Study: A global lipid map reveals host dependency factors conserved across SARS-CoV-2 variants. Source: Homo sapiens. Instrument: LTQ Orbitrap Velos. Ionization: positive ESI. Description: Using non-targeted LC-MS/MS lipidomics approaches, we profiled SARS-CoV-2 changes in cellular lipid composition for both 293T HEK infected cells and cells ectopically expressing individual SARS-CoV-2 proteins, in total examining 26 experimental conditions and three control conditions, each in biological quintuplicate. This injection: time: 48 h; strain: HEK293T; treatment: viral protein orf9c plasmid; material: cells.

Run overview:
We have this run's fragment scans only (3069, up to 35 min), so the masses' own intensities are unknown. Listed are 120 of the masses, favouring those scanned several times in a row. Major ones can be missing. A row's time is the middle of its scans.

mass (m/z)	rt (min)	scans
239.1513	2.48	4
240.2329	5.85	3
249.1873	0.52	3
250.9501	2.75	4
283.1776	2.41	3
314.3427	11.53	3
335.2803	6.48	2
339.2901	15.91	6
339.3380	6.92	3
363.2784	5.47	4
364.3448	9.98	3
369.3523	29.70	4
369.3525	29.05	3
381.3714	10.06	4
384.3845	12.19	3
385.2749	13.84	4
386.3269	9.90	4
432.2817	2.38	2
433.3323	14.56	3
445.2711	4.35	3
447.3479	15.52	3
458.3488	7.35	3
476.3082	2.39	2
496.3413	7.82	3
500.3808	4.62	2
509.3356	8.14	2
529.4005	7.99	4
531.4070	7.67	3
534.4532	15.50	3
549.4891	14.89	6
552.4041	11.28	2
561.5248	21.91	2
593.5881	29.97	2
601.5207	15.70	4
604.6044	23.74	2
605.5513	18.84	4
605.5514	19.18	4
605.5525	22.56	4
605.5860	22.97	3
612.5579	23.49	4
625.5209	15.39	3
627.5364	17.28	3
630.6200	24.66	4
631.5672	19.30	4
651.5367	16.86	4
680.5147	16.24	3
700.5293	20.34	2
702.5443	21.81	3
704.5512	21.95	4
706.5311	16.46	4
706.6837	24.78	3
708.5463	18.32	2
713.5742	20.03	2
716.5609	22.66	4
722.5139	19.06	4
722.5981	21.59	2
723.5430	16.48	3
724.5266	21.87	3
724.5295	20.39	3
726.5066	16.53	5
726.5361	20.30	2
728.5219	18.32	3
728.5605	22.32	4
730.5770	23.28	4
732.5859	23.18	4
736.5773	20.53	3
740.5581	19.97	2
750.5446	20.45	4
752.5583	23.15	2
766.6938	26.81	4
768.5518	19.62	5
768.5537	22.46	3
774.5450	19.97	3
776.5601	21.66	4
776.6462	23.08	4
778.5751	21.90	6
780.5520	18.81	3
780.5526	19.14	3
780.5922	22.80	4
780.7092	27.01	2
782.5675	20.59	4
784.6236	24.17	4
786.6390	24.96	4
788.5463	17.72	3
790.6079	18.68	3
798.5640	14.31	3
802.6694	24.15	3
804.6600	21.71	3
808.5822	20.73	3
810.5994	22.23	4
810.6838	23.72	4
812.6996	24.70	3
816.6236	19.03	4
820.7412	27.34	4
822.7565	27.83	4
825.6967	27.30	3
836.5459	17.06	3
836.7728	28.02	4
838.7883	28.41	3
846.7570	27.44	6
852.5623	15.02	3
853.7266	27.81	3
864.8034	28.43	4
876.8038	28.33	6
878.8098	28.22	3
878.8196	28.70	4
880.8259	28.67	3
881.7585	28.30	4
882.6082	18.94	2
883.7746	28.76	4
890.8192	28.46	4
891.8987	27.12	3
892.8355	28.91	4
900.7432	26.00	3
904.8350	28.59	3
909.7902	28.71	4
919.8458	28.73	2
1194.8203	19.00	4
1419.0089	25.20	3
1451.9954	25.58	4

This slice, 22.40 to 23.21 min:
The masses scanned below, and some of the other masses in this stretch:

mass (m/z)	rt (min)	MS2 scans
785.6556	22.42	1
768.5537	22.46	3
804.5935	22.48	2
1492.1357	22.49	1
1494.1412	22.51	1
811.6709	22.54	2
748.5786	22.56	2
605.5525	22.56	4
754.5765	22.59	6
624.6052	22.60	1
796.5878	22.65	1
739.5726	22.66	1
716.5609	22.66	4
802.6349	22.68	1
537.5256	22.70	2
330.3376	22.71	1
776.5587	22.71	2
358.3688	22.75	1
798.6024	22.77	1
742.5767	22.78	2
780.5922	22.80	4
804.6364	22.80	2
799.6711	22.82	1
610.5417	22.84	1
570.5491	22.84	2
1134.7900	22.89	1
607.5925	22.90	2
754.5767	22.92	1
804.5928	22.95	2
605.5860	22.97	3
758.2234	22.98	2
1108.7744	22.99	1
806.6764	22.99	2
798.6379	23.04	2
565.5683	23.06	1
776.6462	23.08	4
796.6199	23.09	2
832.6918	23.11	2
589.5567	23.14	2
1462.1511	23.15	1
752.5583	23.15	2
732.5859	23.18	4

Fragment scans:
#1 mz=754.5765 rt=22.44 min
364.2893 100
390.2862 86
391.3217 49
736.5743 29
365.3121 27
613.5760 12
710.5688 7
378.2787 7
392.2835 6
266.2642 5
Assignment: Ion formula probably C43H81NO7P+.

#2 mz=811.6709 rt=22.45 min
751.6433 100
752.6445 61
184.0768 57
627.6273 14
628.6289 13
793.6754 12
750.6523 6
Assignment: Composition C47H92N2O6P+; not identified further. A better scan would help confirm this.
Peak assignments:
184.0768: C12H10NO+
750.6523: C46H89NO4P+ (CH3NO2 lost)

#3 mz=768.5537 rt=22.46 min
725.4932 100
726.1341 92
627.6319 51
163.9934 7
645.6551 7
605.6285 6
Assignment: Composition C41H80NNaO8P+; not identified further. A better scan would help confirm this. Much of the strong signal is not assigned to this ion.

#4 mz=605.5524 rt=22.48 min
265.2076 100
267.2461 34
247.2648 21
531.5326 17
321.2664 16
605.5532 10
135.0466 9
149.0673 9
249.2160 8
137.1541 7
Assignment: Ion formula probably C39H73O4+. A better scan would help confirm this. Much of the strong signal is not assigned to this ion.

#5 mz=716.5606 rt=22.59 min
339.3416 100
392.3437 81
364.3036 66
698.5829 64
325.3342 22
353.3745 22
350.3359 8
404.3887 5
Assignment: Composition C40H79NO7P+; not identified further. A better scan would help confirm this.

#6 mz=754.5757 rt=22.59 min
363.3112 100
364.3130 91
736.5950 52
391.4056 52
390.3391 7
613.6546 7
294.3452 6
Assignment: Composition C43H81NO7P+; not identified further. A better scan would help confirm this.

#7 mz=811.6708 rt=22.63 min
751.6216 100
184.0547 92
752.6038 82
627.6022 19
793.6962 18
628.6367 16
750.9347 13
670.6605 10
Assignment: Ion formula probably C47H92N2O6P+. A better scan would help confirm this.

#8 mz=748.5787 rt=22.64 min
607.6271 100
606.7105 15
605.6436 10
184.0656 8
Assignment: Tentative formulas, best first: C41H84NO6P2+, score 0.17.

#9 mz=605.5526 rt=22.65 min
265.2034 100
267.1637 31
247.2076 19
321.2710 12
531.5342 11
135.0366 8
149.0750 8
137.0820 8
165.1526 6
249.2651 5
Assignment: Ion formula probably C39H73O4+. A better scan would help confirm this. Much of the strong signal is not assigned to this ion.

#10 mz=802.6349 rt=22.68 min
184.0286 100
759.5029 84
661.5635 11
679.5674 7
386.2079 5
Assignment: Ion formula probably C45H89NO8P+. A better scan would help confirm this.
Peak assignments:
184.0286: C8H9O3P+•
679.5674: C38H80O7P+

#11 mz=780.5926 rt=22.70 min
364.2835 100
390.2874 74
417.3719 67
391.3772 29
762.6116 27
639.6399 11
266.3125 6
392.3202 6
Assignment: Ion formula probably C45H83NO7P+.

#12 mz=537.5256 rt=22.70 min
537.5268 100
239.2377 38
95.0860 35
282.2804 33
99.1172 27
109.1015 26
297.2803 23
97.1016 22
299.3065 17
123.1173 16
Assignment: By mass alone: 123.1173 C9H15+, 109.1015 C8H13+, 99.1172 C7H15+, 97.1016 C7H13+, 95.0860 C7H11+.

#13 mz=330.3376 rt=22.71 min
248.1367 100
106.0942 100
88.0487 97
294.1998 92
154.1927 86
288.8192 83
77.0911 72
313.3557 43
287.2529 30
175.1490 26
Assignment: Ion formula probably C20H44NO2+. Much of the strong signal is not assigned to this ion.

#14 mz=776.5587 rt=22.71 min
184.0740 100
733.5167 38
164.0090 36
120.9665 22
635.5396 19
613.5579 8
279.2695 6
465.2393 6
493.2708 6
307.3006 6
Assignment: Ion formula probably C43H80NNaO7P+.
Peak assignments:
164.0090: C2H8NNaO4P+
279.2695: C19H35O+
307.3006: C21H39O+
465.2393: C23H39NaO6P+
493.2708: C25H43NaO6P+
613.5579: C41H73O3+
733.5167: C41H75NaO7P+ (C2H5N lost)

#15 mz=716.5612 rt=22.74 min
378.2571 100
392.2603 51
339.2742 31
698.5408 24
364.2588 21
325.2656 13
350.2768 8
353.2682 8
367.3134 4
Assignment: Composition C40H79NO7P+; not identified further. A better scan would help confirm this.

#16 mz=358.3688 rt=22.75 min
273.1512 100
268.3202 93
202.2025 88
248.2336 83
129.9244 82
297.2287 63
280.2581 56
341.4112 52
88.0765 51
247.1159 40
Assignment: Ion formula probably C22H48NO2+.

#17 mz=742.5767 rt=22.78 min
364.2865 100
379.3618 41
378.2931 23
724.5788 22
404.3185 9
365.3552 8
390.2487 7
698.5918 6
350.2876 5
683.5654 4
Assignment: Ion formula probably C42H81NO7P+. A better scan would help confirm this.
Peak assignments:
364.2865: C22H38NO3+
404.3185: C25H42NO3+

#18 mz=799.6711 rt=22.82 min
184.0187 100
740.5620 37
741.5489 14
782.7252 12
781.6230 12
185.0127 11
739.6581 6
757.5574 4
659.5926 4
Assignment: Ion formula probably C46H92N2O6P+. A better scan would help confirm this.

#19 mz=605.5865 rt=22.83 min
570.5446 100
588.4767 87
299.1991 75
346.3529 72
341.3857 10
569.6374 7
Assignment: Reads as inorganic or metal-containing ion. A better scan would help confirm this.

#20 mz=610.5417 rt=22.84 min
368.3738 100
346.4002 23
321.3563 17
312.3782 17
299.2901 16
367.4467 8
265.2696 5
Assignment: Ion formula probably C37H72NO5+. A better scan would help confirm this.

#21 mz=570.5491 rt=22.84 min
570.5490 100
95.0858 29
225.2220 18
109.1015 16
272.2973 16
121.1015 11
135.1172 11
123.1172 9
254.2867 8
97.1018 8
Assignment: By mass alone: 135.1172 C10H15+, 123.1172 C9H15+, 121.1015 C9H13+, 109.1015 C8H13+, 97.1018 C7H13+, 95.0858 C7H11+.

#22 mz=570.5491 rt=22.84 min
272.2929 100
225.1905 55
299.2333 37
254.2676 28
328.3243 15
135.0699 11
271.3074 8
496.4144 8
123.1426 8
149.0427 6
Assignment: Ion formula probably C35H72NO4+. A better scan would help confirm this. Much of the strong signal is not assigned to this ion.

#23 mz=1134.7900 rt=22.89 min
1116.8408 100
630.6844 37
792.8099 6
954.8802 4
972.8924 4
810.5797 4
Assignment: Ion formula probably C60H112NO18+. A better scan would help confirm this.

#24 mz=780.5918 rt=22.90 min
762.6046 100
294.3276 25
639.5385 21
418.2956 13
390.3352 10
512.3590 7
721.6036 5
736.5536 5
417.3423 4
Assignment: Ion formula probably C45H83NO7P+. Much of the strong signal is not assigned to this ion.

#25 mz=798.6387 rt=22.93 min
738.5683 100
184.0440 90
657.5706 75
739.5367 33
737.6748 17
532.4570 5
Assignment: Composition C46H89NO7P+; not identified further. A better scan would help confirm this.
Peak assignments:
657.5706: C42H75NO4+•

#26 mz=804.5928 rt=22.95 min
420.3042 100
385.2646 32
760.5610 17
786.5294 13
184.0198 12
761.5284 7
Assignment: Composition C47H83NO7P+; not identified further. A better scan would help confirm this.

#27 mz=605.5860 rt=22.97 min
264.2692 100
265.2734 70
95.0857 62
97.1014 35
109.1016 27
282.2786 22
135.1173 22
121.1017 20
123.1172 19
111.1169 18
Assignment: By mass alone: 135.1173 C10H15+, 123.1172 C9H15+, 121.1017 C9H13+, 111.1169 C8H15+, 109.1016 C8H13+, 97.1014 C7H13+, 95.0857 C7H11+.

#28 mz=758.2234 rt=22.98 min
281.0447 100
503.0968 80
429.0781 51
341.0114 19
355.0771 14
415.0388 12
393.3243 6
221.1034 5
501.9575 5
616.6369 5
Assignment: Reads as siloxane background ion. A better scan would help confirm this.

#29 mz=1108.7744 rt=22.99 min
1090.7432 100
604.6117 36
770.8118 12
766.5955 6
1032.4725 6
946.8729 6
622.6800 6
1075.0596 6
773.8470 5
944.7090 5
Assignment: Ion formula probably C58H110NO18+.
Peak assignments:
944.7090: C52H98NO13+
1090.7432: C58H106O18+•
Chance of each structure for C58H109NO18 [M+H]+:
CCCCCCCCCCCCCC=CC(O)C(COC1OC(CO)C(OC2OC(CO)C(OC3OC(CO)C(O)C(O)C3O)C(O)C2O)C(O)C1O)NC(=O)CCCCCCCCCCCCCCCCCCCCC, p=0.08
Gb3Cer d18:0/22:1, CCCCCCCCC=CCCCCCCCCCCCC(=O)NC(COC1OC(CO)C(OC2OC(CO)C(OC3OC(CO)C(O)C(O)C3O)C(O)C2O)C(O)C1O)C(O)CCCCCCCCCCCCCCC, p=0.05
iGb3Cer d18:1/22:0, CCCCCCCCCCCCCC=CC(O)C(COC1OC(CO)C(OC2OC(CO)C(O)C(OC3OC(CO)C(O)C(O)C3O)C2O)C(O)C1O)NC(=O)CCCCCCCCCCCCCCCCCCCCC, p=0.03
not listed, p=0.84

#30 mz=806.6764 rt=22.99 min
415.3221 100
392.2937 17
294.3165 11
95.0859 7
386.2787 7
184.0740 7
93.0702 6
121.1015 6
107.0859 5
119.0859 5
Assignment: By mass alone: 121.1015 C9H13+, 95.0859 C7H11+, 93.0702 C7H9+.

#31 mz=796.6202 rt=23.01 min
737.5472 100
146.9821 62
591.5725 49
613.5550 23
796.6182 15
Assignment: Ion formula probably C44H88NNaO7P+.
Peak assignments:
146.9821: C2H5NaO4P+
591.5725: C39H75O3+
737.5472: C41H79NaO7P+ (C3H9N lost)
796.6182: precursor

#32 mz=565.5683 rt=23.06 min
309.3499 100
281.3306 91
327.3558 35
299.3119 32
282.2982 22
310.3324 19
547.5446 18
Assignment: Composition C36H73N2O2+; not identified further. A better scan would help confirm this. Much of the strong signal is not assigned to this ion.

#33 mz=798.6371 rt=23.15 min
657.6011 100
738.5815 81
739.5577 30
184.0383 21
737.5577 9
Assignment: A weak lead: PC O-38:3, C46H88NO7P, [M+H]+. A better scan would help confirm this.
Peak assignments:
184.0383: C4H11NO5P+
738.5815: C43H81NO6P+ (C3H8O lost)

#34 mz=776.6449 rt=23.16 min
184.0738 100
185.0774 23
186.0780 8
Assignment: Likely the lipid PC O-36:1 (C44H88NO7P, [M+H]+). The selected precursor is its M+2 isotope peak.

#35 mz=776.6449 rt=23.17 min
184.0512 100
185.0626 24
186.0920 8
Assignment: Ion formula probably C44H89NO7P+. The selected precursor is its M+2 isotope peak.

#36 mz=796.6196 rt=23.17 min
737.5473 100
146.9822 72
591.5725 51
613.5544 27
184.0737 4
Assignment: Ion formula probably C44H88NNaO7P+.
Peak assignments:
146.9822: C2H5NaO4P+
591.5725: C39H75O3+
613.5544: C39H74NaO3+
737.5473: C41H79NaO7P+ (C3H9N lost)

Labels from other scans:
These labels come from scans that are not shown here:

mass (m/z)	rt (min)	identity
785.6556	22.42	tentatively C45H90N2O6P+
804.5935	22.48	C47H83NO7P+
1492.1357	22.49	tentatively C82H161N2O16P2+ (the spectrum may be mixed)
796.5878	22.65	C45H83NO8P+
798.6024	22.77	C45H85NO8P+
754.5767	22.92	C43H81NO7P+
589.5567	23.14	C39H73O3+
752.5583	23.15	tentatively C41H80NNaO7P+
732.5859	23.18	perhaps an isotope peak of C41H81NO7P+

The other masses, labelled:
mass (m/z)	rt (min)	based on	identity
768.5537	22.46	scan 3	probably C41H80NNaO8P+ (the spectrum may be mixed)
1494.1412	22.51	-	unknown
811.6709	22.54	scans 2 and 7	probably C47H92N2O6P+
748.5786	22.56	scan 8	unknown
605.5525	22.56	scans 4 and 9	tentatively C39H73O4+ (the spectrum may be mixed)
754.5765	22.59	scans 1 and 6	tentatively C43H81NO7P+
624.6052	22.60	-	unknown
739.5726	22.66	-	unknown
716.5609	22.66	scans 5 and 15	probably C40H79NO7P+
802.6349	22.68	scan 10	tentatively C45H89NO8P+
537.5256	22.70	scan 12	unknown
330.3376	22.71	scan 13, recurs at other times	tentatively C20H44NO2+ (the spectrum may be mixed) (perhaps background, or a peak's tail)
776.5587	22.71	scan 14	tentatively C43H80NNaO7P+
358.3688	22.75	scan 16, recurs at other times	tentatively C22H48NO2+ (perhaps background, or a peak's tail)
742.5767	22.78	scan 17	tentatively C42H81NO7P+
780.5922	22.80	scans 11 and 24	tentatively C45H83NO7P+
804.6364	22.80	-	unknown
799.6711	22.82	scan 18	tentatively C46H92N2O6P+
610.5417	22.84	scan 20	tentatively C37H72NO5+
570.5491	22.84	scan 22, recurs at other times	tentatively C35H72NO4+ (the spectrum may be mixed) (perhaps background, or a peak's tail)
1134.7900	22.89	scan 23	tentatively C60H112NO18+
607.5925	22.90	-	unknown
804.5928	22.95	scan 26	probably C47H83NO7P+
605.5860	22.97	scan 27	unknown
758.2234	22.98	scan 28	probably a siloxane background ion
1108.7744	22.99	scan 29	tentatively C58H110NO18+
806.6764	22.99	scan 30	unknown
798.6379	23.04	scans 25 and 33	tentatively PC O-38:3, C46H88NO7P [M+H]+
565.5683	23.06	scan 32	probably C36H73N2O2+ (the spectrum may be mixed)
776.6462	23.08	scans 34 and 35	perhaps an isotope peak of C44H89NO7P+
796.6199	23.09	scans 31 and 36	tentatively C44H88NNaO7P+
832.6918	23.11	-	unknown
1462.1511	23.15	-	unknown